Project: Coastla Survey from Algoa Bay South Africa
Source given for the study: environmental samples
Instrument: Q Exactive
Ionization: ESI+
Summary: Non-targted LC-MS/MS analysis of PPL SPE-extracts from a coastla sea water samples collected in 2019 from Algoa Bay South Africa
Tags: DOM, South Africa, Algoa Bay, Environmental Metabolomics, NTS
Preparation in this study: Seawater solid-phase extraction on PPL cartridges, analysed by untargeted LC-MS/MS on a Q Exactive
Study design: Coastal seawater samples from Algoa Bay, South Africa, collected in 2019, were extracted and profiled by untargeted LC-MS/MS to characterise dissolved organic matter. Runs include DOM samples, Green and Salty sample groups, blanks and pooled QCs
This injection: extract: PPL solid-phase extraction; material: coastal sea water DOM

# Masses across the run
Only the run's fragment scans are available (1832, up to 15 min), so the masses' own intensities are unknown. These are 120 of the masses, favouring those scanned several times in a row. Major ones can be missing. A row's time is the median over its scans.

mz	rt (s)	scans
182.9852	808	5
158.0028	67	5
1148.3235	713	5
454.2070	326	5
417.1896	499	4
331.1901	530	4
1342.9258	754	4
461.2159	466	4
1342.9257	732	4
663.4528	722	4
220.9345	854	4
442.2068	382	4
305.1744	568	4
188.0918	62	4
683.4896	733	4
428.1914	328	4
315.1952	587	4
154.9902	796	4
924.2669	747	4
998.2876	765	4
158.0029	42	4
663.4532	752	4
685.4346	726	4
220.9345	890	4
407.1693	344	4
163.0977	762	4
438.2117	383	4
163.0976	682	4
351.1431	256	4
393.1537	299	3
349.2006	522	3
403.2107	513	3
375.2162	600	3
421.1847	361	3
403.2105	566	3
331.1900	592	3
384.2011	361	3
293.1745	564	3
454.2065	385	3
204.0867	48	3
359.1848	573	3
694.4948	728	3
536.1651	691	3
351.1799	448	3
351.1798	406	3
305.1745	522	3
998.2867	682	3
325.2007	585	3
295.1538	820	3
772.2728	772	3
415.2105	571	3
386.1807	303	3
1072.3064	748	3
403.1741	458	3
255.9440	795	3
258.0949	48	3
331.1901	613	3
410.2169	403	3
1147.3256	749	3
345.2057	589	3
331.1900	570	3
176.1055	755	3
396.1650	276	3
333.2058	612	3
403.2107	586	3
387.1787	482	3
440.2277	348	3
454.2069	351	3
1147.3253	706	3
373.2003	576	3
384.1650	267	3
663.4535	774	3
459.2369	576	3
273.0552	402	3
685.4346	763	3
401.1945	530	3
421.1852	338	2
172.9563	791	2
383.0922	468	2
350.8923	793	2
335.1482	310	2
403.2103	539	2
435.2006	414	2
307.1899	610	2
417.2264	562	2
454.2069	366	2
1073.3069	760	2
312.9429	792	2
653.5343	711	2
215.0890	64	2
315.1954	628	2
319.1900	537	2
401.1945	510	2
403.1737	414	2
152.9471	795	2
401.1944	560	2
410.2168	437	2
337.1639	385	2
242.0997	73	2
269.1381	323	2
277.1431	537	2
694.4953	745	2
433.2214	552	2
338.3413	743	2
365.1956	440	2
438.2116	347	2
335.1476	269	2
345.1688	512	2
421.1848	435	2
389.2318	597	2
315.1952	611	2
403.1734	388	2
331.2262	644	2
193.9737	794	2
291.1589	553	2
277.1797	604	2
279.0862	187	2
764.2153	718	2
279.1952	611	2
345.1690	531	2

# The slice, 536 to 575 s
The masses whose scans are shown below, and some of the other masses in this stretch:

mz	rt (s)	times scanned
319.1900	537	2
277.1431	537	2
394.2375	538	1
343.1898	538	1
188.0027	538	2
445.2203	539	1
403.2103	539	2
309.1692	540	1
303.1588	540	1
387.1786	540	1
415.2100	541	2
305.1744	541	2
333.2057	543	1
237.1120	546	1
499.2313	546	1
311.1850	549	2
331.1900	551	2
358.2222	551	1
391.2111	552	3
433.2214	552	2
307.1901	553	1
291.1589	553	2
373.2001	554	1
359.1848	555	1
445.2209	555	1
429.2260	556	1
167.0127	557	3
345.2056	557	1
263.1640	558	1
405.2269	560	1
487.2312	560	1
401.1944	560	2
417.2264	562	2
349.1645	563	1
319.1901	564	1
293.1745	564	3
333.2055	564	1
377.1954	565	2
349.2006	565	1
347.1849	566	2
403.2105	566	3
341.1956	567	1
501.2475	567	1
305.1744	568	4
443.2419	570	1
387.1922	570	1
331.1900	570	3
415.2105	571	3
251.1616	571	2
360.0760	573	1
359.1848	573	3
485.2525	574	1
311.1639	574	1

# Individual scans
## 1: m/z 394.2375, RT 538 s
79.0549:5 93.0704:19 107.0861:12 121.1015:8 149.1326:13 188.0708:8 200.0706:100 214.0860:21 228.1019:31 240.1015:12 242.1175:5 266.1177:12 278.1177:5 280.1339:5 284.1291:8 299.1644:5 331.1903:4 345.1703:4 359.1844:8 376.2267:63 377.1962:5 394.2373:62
Ion formula C25H32NO3+; adduct and structure open.
Assigned peaks:
m/z 394.2373 C25H32NO3+ (precursor)
m/z 376.2267 C25H30NO2+ loss of H2O
m/z 299.1644 C19H23O3+ loss of C6H9N
m/z 284.1291 C17H18NO3+ loss of C8H14
m/z 280.1339 C18H18NO2+ loss of C7H14O
m/z 278.1177 C18H16NO2+ loss of C7H16O
m/z 266.1177 C17H16NO2+ loss of C8H16O
m/z 242.1175 C15H16NO2+ loss of C10H16O
m/z 240.1015 C15H14NO2+ loss of C10H18O
m/z 228.1019 C14H14NO2+ loss of C11H18O
m/z 214.0860 C13H12NO2+ loss of C12H20O
m/z 200.0706 C12H10NO2+ loss of C13H22O
m/z 188.0708 C11H10NO2+
m/z 149.1326 C11H17+
m/z 107.0861 C8H11+
m/z 93.0704 C7H9+
m/z 79.0549 C6H7+

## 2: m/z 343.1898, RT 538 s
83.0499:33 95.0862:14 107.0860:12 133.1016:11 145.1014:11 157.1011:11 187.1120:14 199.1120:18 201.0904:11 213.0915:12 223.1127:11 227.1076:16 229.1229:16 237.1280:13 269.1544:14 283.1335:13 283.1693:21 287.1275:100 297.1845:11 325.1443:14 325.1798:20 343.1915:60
Ion formula C21H27O4+; adduct and structure open.
Assigned peaks:
m/z 343.1915 C21H27O4+ (precursor)
m/z 325.1798 C21H25O3+ loss of H2O
m/z 297.1845 C20H25O2+ loss of CH2O2
m/z 287.1275 C17H19O4+ loss of C4H8
m/z 283.1693 C19H23O2+ loss of C2H4O2
m/z 283.1335 C18H19O3+ loss of C3H8O
m/z 269.1544 C18H21O2+ loss of C3H6O2
m/z 237.1280 C17H17O+ loss of C4H10O3
m/z 229.1229 C15H17O2+ loss of C6H10O2
m/z 227.1076 C15H15O2+ loss of C6H12O2
m/z 223.1127 C16H15O+ loss of C5H12O3
m/z 213.0915 C14H13O2+ loss of C7H14O2
m/z 201.0904 C13H13O2+ loss of C8H14O2
m/z 199.1120 C14H15O+ loss of C7H12O3
m/z 187.1120 C13H15O+ loss of C8H12O3
m/z 157.1011 C12H13+ loss of C9H14O4
m/z 107.0860 C8H11+
m/z 95.0862 C7H11+
m/z 83.0499 C5H7O+

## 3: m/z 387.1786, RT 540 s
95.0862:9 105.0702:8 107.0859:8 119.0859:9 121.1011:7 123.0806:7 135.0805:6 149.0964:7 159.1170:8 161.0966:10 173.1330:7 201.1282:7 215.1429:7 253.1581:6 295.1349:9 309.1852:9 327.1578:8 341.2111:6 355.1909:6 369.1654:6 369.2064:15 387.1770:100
Tentative composition C20H28NaO6+. This ion alone may not settle the call.
Assigned peaks:
m/z 387.1770 C20H28NaO6+ (precursor)
m/z 327.1578 C18H24NaO4+ loss of C2H4O2
m/z 215.1429 C15H19O+ loss of C5H9NaO5
m/z 201.1282 C14H17O+ loss of C6H11NaO5
m/z 173.1330 C13H17+
m/z 161.0966 C11H13O+
m/z 149.0964 C10H13O+
m/z 123.0806 C8H11O+
m/z 119.0859 C9H11+
m/z 107.0859 C8H11+
m/z 105.0702 C8H9+
m/z 95.0862 C7H11+

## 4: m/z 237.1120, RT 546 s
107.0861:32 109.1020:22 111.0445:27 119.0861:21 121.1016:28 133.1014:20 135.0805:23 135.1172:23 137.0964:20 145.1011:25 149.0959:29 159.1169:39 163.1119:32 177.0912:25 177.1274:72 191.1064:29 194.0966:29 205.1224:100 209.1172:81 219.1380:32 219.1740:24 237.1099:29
Ion formula C13H17O4+; adduct and structure open.
Assigned peaks:
m/z 237.1099 C13H17O4+ (precursor)
m/z 209.1172 C12H17O3+ loss of CO
m/z 191.1064 C12H15O2+ loss of CH2O2
m/z 177.0912 C11H13O2+ loss of C2H4O2
m/z 163.1119 C11H15O+ loss of C2H2O3
m/z 149.0959 C10H13O+ loss of C3H4O3
m/z 137.0964 C9H13O+ loss of C4H4O3
m/z 135.1172 C10H15+ loss of C3H2O4
m/z 119.0861 C9H11+ loss of C4H6O4
m/z 111.0445 C6H7O2+ loss of C7H10O2
m/z 109.1020 C8H13+ loss of C5H4O4
m/z 107.0861 C8H11+ loss of C5H6O4

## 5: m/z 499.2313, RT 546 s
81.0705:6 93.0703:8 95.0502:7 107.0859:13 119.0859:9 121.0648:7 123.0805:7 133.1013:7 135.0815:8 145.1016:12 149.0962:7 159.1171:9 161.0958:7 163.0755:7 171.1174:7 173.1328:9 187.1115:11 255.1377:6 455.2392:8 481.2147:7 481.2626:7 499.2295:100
Tentative composition C26H36NaO8+. This ion alone may not settle the call.
Assigned peaks:
m/z 499.2295 C26H36NaO8+ (precursor)
m/z 255.1377 C17H19O2+
m/z 187.1115 C13H15O+
m/z 173.1328 C13H17+
m/z 171.1174 C13H15+
m/z 163.0755 C10H11O2+
m/z 161.0958 C11H13O+
m/z 149.0962 C10H13O+
m/z 123.0805 C8H11O+
m/z 121.0648 C8H9O+
m/z 119.0859 C9H11+
m/z 107.0859 C8H11+
m/z 95.0502 C6H7O+
m/z 93.0703 C7H9+
m/z 81.0705 C6H9+

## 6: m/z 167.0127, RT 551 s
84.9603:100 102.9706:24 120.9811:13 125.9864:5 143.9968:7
Likely inorganic or metal-containing ion.

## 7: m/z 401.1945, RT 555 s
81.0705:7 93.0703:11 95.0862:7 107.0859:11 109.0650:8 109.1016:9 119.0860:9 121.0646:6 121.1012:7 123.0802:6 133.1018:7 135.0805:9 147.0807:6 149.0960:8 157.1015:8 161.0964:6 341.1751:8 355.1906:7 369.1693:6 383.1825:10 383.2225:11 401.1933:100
Tentative composition C21H30NaO6+. This ion alone may not settle the call.
Assigned peaks:
m/z 401.1933 C21H30NaO6+ (precursor)
m/z 383.1825 C21H28NaO5+ loss of H2O
m/z 369.1693 C20H26NaO5+ loss of CH4O
m/z 341.1751 C21H25O4+
m/z 161.0964 C11H13O+
m/z 157.1015 C12H13+
m/z 149.0960 C10H13O+
m/z 147.0807 C10H11O+
m/z 123.0802 C8H11O+
m/z 121.0646 C8H9O+
m/z 119.0860 C9H11+
m/z 109.1016 C8H13+
m/z 109.0650 C7H9O+
m/z 107.0859 C8H11+
m/z 95.0862 C7H11+
m/z 93.0703 C7H9+
m/z 81.0705 C6H9+

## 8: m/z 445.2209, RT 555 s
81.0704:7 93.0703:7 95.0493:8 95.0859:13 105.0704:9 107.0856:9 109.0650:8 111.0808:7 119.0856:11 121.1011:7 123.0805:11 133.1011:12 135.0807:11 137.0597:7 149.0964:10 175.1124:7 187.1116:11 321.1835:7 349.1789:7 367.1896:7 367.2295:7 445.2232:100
Tentative composition C25H33O7+.
Assigned peaks:
m/z 445.2232 C25H33O7+ (precursor)
m/z 367.1896 C23H27O4+ loss of C2H6O3
m/z 187.1116 C13H15O+
m/z 175.1124 C12H15O+
m/z 149.0964 C10H13O+
m/z 137.0597 C8H9O2+
m/z 123.0805 C8H11O+
m/z 119.0856 C9H11+
m/z 111.0808 C7H11O+
m/z 109.0650 C7H9O+
m/z 107.0856 C8H11+
m/z 105.0704 C8H9+
m/z 95.0859 C7H11+
m/z 95.0493 C6H7O+
m/z 93.0703 C7H9+
m/z 81.0704 C6H9+

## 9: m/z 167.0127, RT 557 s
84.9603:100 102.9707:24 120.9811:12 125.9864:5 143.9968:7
Likely inorganic or metal-containing ion.

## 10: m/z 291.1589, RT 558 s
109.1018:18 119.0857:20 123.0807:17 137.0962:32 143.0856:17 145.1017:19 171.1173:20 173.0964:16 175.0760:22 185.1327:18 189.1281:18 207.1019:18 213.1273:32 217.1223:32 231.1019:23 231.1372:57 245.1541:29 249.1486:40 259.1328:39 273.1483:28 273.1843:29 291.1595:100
Ion formula C17H23O4+; adduct and structure open.
Assigned peaks:
m/z 291.1595 C17H23O4+ (precursor)
m/z 273.1483 C17H21O3+ loss of H2O
m/z 259.1328 C16H19O3+ loss of CH4O
m/z 249.1486 C15H21O3+ loss of C2H2O
m/z 245.1541 C16H21O2+ loss of CH2O2
m/z 231.1019 C14H15O3+ loss of C3H8O
m/z 217.1223 C14H17O2+ loss of C3H6O2
m/z 213.1273 C15H17O+ loss of C2H6O3
m/z 207.1019 C12H15O3+ loss of C5H8O
m/z 189.1281 C13H17O+ loss of C4H6O3
m/z 185.1327 C14H17+ loss of C3H6O4
m/z 175.0760 C11H11O2+ loss of C6H12O2
m/z 173.0964 C12H13O+ loss of C5H10O3
m/z 171.1173 C13H15+ loss of C4H8O4
m/z 143.0856 C11H11+ loss of C6H12O4
m/z 137.0962 C9H13O+ loss of C8H10O3
m/z 123.0807 C8H11O+ loss of C9H12O3
m/z 119.0857 C9H11+ loss of C8H12O4
m/z 109.1018 C8H13+ loss of C9H10O4

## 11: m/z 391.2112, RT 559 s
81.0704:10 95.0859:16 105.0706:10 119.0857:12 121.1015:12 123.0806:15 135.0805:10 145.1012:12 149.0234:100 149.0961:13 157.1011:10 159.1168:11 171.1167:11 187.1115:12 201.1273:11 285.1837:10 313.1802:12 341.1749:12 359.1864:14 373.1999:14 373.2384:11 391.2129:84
Ion formula C22H31O6+; adduct and structure open.
Assigned peaks:
m/z 391.2129 C22H31O6+ (precursor)
m/z 359.1864 C21H27O5+ loss of CH4O
m/z 341.1749 C21H25O4+
m/z 313.1802 C20H25O3+ loss of C2H6O3
m/z 201.1273 C14H17O+ loss of C8H14O5
m/z 187.1115 C13H15O+
m/z 171.1167 C13H15+
m/z 157.1011 C12H13+
m/z 149.0961 C10H13O+
m/z 149.0234 C8H5O3+
m/z 123.0806 C8H11O+
m/z 119.0857 C9H11+
m/z 105.0706 C8H9+
m/z 95.0859 C7H11+
m/z 81.0704 C6H9+

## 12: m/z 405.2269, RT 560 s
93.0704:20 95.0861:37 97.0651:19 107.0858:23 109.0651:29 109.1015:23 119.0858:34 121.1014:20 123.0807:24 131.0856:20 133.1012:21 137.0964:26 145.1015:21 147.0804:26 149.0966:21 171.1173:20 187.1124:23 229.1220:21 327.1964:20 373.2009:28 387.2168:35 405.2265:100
Ion formula C23H33O6+; adduct and structure open.
Assigned peaks:
m/z 405.2265 C23H33O6+ (precursor)
m/z 387.2168 C23H31O5+ loss of H2O
m/z 373.2009 C22H29O5+ loss of CH4O
m/z 327.1964 C21H27O3+ loss of C2H6O3
m/z 229.1220 C15H17O2+ loss of C8H16O4
m/z 187.1124 C13H15O+
m/z 171.1173 C13H15+
m/z 149.0966 C10H13O+
m/z 147.0804 C10H11O+
m/z 137.0964 C9H13O+
m/z 131.0856 C10H11+
m/z 123.0807 C8H11O+
m/z 119.0858 C9H11+
m/z 109.1015 C8H13+
m/z 109.0651 C7H9O+
m/z 107.0858 C8H11+
m/z 97.0651 C6H9O+
m/z 95.0861 C7H11+
m/z 93.0704 C7H9+

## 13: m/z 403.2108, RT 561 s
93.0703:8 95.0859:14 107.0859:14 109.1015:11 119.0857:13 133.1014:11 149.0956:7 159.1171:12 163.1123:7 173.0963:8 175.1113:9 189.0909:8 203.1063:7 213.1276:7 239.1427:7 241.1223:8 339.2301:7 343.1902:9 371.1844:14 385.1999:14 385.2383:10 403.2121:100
Ion formula C23H31O6+; adduct and structure open.
Assigned peaks:
m/z 403.2121 C23H31O6+ (precursor)
m/z 343.1902 C21H27O4+ loss of C2H4O2
m/z 241.1223 C16H17O2+ loss of C7H14O4
m/z 239.1427 C17H19O+ loss of C6H12O5
m/z 213.1276 C15H17O+ loss of C8H14O5
m/z 203.1063 C13H15O2+
m/z 189.0909 C12H13O2+
m/z 175.1113 C12H15O+
m/z 173.0963 C12H13O+
m/z 163.1123 C11H15O+
m/z 149.0956 C10H13O+
m/z 119.0857 C9H11+
m/z 109.1015 C8H13+
m/z 107.0859 C8H11+
m/z 95.0859 C7H11+
m/z 93.0703 C7H9+

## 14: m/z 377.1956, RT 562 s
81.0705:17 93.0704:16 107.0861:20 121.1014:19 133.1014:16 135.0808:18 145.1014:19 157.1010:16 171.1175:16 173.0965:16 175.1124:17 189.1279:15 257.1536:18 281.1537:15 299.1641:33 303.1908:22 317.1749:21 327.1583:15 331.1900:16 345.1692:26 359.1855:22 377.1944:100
Ion formula C21H29O6+; adduct and structure open.
Assigned peaks:
m/z 377.1944 C21H29O6+ (precursor)
m/z 359.1855 C21H27O5+ loss of H2O
m/z 345.1692 C20H25O5+ loss of CH4O
m/z 331.1900 C20H27O4+ loss of CH2O2
m/z 317.1749 C19H25O4+ loss of C2H4O2
m/z 299.1641 C19H23O3+ loss of C2H6O3
m/z 281.1537 C19H21O2+
m/z 257.1536 C17H21O2+ loss of C4H8O4
m/z 189.1279 C13H17O+ loss of C8H12O5
m/z 175.1124 C12H15O+
m/z 173.0965 C12H13O+
m/z 171.1175 C13H15+
m/z 157.1010 C12H13+
m/z 107.0861 C8H11+
m/z 93.0704 C7H9+
m/z 81.0705 C6H9+
Structure candidates for C21H28O6 [M+H]+, most likely first:
picrasin B, COC1=C(C)C2CC(=O)OC3CC4C(C)CC(O)C(=O)C4(C)C(C1=O)C32C 0.08
COC1CC(C)C2CC3OC(=O)CC4C(C)=C(O)C(=O)C(C2(C)C1=O)C34C (in silico) 0.04
not listed 0.88

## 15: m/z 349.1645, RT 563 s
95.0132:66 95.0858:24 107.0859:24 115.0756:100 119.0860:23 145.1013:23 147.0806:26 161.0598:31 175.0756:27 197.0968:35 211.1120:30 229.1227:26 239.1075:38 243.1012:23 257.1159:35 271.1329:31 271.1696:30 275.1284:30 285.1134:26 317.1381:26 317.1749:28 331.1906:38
Ion formula C19H25O6+; adduct and structure open.
Assigned peaks:
m/z 317.1381 C18H21O5+ loss of CH4O
m/z 285.1134 C17H17O4+
m/z 275.1284 C16H19O4+ loss of C3H6O2
m/z 271.1696 C18H23O2+ loss of CH2O4
m/z 271.1329 C17H19O3+ loss of C2H6O3
m/z 243.1012 C15H15O3+ loss of C4H10O3
m/z 239.1075 C16H15O2+
m/z 229.1227 C15H17O2+ loss of C4H8O4
m/z 211.1120 C15H15O+ loss of C4H10O5
m/z 197.0968 C14H13O+ loss of C5H12O5
m/z 175.0756 C11H11O2+ loss of C8H14O4
m/z 161.0598 C10H9O2+ loss of C9H16O4
m/z 147.0806 C10H11O+
m/z 119.0860 C9H11+
m/z 115.0756 C6H11O2+
m/z 107.0859 C8H11+
m/z 95.0858 C7H11+
m/z 95.0132 C5H3O2+

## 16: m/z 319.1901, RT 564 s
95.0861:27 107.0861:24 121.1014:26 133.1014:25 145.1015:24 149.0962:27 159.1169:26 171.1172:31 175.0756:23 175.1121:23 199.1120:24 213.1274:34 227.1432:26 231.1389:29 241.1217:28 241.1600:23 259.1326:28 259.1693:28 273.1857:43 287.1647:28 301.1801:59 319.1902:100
Ion formula C19H27O4+; adduct and structure open.
Assigned peaks:
m/z 319.1902 C19H27O4+ (precursor)
m/z 301.1801 C19H25O3+ loss of H2O
m/z 287.1647 C18H23O3+ loss of CH4O
m/z 273.1857 C18H25O2+ loss of CH2O2
m/z 259.1693 C17H23O2+ loss of C2H4O2
m/z 259.1326 C16H19O3+ loss of C3H8O
m/z 241.1600 C17H21O+ loss of C2H6O3
m/z 241.1217 C16H17O2+
m/z 231.1389 C15H19O2+ loss of C4H8O2
m/z 227.1432 C16H19O+ loss of C3H8O3
m/z 213.1274 C15H17O+ loss of C4H10O3
m/z 199.1120 C14H15O+ loss of C5H12O3
m/z 175.1121 C12H15O+ loss of C7H12O3
m/z 175.0756 C11H11O2+ loss of C8H16O2
m/z 171.1172 C13H15+ loss of C6H12O4
m/z 149.0962 C10H13O+ loss of C9H14O3
m/z 107.0861 C8H11+
m/z 95.0861 C7H11+

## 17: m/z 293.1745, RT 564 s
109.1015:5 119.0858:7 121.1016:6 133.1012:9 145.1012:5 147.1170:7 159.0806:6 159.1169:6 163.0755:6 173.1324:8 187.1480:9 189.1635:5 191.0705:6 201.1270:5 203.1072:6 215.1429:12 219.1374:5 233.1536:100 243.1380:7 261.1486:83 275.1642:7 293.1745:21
Ion formula C17H25O4+; adduct and structure open.
Assigned peaks:
m/z 293.1745 C17H25O4+ (precursor)
m/z 275.1642 C17H23O3+ loss of H2O
m/z 261.1486 C16H21O3+ loss of CH4O
m/z 243.1380 C16H19O2+
m/z 233.1536 C15H21O2+ loss of C2H4O2
m/z 219.1374 C14H19O2+ loss of C3H6O2
m/z 215.1429 C15H19O+ loss of C2H6O3
m/z 203.1072 C13H15O2+ loss of C4H10O2
m/z 201.1270 C14H17O+ loss of C3H8O3
m/z 191.0705 C11H11O3+ loss of C6H14O
m/z 189.1635 C14H21+ loss of C3H4O4
m/z 187.1480 C14H19+ loss of C3H6O4
m/z 173.1324 C13H17+ loss of C4H8O4
m/z 163.0755 C10H11O2+ loss of C7H14O2
m/z 159.0806 C11H11O+ loss of C6H14O3
m/z 147.1170 C11H15+ loss of C6H10O4
m/z 119.0858 C9H11+ loss of C8H14O4
m/z 109.1015 C8H13+ loss of C9H12O4

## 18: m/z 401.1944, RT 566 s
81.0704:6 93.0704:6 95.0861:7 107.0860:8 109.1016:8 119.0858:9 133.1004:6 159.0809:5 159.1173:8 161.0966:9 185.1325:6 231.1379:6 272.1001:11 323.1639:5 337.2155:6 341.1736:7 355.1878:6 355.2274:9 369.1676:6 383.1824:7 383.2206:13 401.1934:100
Tentative composition C21H30NaO6+. This ion alone may not settle the call.
Assigned peaks:
m/z 401.1934 C21H30NaO6+ (precursor)
m/z 383.1824 C21H28NaO5+ loss of H2O
m/z 369.1676 C20H26NaO5+ loss of CH4O
m/z 355.1878 C20H28NaO4+ loss of CH2O2
m/z 341.1736 C19H26NaO4+ loss of C2H4O2
m/z 323.1639 C21H23O3+
m/z 231.1379 C15H19O2+ loss of C6H11NaO4
m/z 185.1325 C14H17+
m/z 161.0966 C11H13O+
m/z 159.0809 C11H11O+
m/z 119.0858 C9H11+
m/z 109.1016 C8H13+
m/z 107.0860 C8H11+
m/z 95.0861 C7H11+
m/z 93.0704 C7H9+
m/z 81.0704 C6H9+

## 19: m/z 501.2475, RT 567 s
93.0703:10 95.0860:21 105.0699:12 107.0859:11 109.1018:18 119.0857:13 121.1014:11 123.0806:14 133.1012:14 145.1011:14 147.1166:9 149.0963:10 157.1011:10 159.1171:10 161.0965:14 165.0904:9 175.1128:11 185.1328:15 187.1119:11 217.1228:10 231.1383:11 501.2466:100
Tentative composition C28H37O8+. A better scan would help confirm this.
Assigned peaks:
m/z 501.2466 C28H37O8+ (precursor)
m/z 231.1383 C15H19O2+
m/z 217.1228 C14H17O2+
m/z 187.1119 C13H15O+
m/z 185.1328 C14H17+
m/z 175.1128 C12H15O+
m/z 165.0904 C10H13O2+
m/z 161.0965 C11H13O+
m/z 157.1011 C12H13+
m/z 149.0963 C10H13O+
m/z 147.1166 C11H15+
m/z 123.0806 C8H11O+
m/z 119.0857 C9H11+
m/z 109.1018 C8H13+
m/z 107.0859 C8H11+
m/z 105.0699 C8H9+
m/z 95.0860 C7H11+
m/z 93.0703 C7H9+

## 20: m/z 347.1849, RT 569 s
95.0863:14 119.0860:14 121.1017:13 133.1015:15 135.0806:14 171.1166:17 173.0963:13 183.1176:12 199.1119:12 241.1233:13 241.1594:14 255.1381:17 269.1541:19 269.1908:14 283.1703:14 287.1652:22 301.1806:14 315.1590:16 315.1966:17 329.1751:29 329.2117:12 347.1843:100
Ion formula C20H27O5+; adduct and structure open.
Assigned peaks:
m/z 347.1843 C20H27O5+ (precursor)
m/z 329.1751 C20H25O4+ loss of H2O
m/z 315.1590 C19H23O4+ loss of CH4O
m/z 301.1806 C19H25O3+ loss of CH2O2
m/z 287.1652 C18H23O3+ loss of C2H4O2
m/z 283.1703 C19H23O2+ loss of CH2O2 + H2O
m/z 269.1908 C19H25O+ loss of CH2O4
m/z 269.1541 C18H21O2+ loss of C2H6O3
m/z 255.1381 C17H19O2+ loss of C3H8O3
m/z 241.1594 C17H21O+ loss of C3H6O4
m/z 241.1233 C16H17O2+ loss of C4H10O3
m/z 199.1119 C14H15O+ loss of C6H12O4
m/z 183.1176 C14H15+ loss of C6H12O5
m/z 173.0963 C12H13O+ loss of C8H14O4
m/z 171.1166 C13H15+ loss of C7H12O5
m/z 119.0860 C9H11+
m/z 95.0863 C7H11+

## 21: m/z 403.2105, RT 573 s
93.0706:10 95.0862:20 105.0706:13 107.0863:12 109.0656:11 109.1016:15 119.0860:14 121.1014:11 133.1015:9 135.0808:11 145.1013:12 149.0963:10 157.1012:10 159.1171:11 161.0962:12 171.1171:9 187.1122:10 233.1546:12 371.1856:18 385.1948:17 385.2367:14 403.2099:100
Tentative composition C23H31O6+.
Assigned peaks:
m/z 403.2099 C23H31O6+ (precursor)
m/z 371.1856 C22H27O5+ loss of CH4O
m/z 233.1546 C15H21O2+ loss of C8H10O4
m/z 187.1122 C13H15O+
m/z 171.1171 C13H15+
m/z 161.0962 C11H13O+
m/z 157.1012 C12H13+
m/z 149.0963 C10H13O+
m/z 119.0860 C9H11+
m/z 109.1016 C8H13+
m/z 109.0656 C7H9O+
m/z 107.0863 C8H11+
m/z 105.0706 C8H9+
m/z 95.0862 C7H11+
m/z 93.0706 C7H9+

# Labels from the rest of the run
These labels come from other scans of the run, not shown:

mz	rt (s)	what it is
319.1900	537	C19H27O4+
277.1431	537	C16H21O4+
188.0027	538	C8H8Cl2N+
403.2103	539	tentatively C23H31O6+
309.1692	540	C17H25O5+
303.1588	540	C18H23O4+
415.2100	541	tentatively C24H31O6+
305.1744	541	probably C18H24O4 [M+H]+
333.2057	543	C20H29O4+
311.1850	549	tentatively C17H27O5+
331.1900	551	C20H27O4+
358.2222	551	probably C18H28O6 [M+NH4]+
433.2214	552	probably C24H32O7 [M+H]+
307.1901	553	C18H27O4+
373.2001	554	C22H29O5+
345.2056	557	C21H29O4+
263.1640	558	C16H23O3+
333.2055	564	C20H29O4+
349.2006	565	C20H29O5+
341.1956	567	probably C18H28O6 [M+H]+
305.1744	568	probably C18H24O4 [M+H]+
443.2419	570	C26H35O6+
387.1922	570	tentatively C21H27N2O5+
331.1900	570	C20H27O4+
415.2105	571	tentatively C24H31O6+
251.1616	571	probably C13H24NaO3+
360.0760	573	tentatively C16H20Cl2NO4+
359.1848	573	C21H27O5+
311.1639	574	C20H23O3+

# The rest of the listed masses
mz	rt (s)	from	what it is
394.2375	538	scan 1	C25H32NO3+
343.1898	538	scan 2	C21H27O4+
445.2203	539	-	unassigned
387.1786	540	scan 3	tentatively C20H28NaO6+
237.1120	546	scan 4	C13H17O4+
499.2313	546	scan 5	tentatively C26H36NaO8+
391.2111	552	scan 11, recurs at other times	C22H31O6+ (perhaps background, or a peak's tail)
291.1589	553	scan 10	C17H23O4+
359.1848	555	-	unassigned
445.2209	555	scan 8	tentatively C25H33O7+
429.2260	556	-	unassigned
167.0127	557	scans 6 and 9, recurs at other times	probably an inorganic or metal-containing ion (perhaps background, or a peak's tail)
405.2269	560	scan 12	C23H33O6+
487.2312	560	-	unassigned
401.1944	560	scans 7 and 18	tentatively C21H30NaO6+
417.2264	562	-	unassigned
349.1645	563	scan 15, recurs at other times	C19H25O6+ (perhaps background, or a peak's tail)
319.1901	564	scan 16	C19H27O4+
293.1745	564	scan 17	C17H25O4+
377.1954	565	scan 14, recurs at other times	C21H29O6+ (perhaps background, or a peak's tail)
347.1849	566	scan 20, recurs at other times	C20H27O5+ (perhaps background, or a peak's tail)
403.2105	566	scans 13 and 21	C23H31O6+
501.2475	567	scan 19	tentatively C28H37O8+
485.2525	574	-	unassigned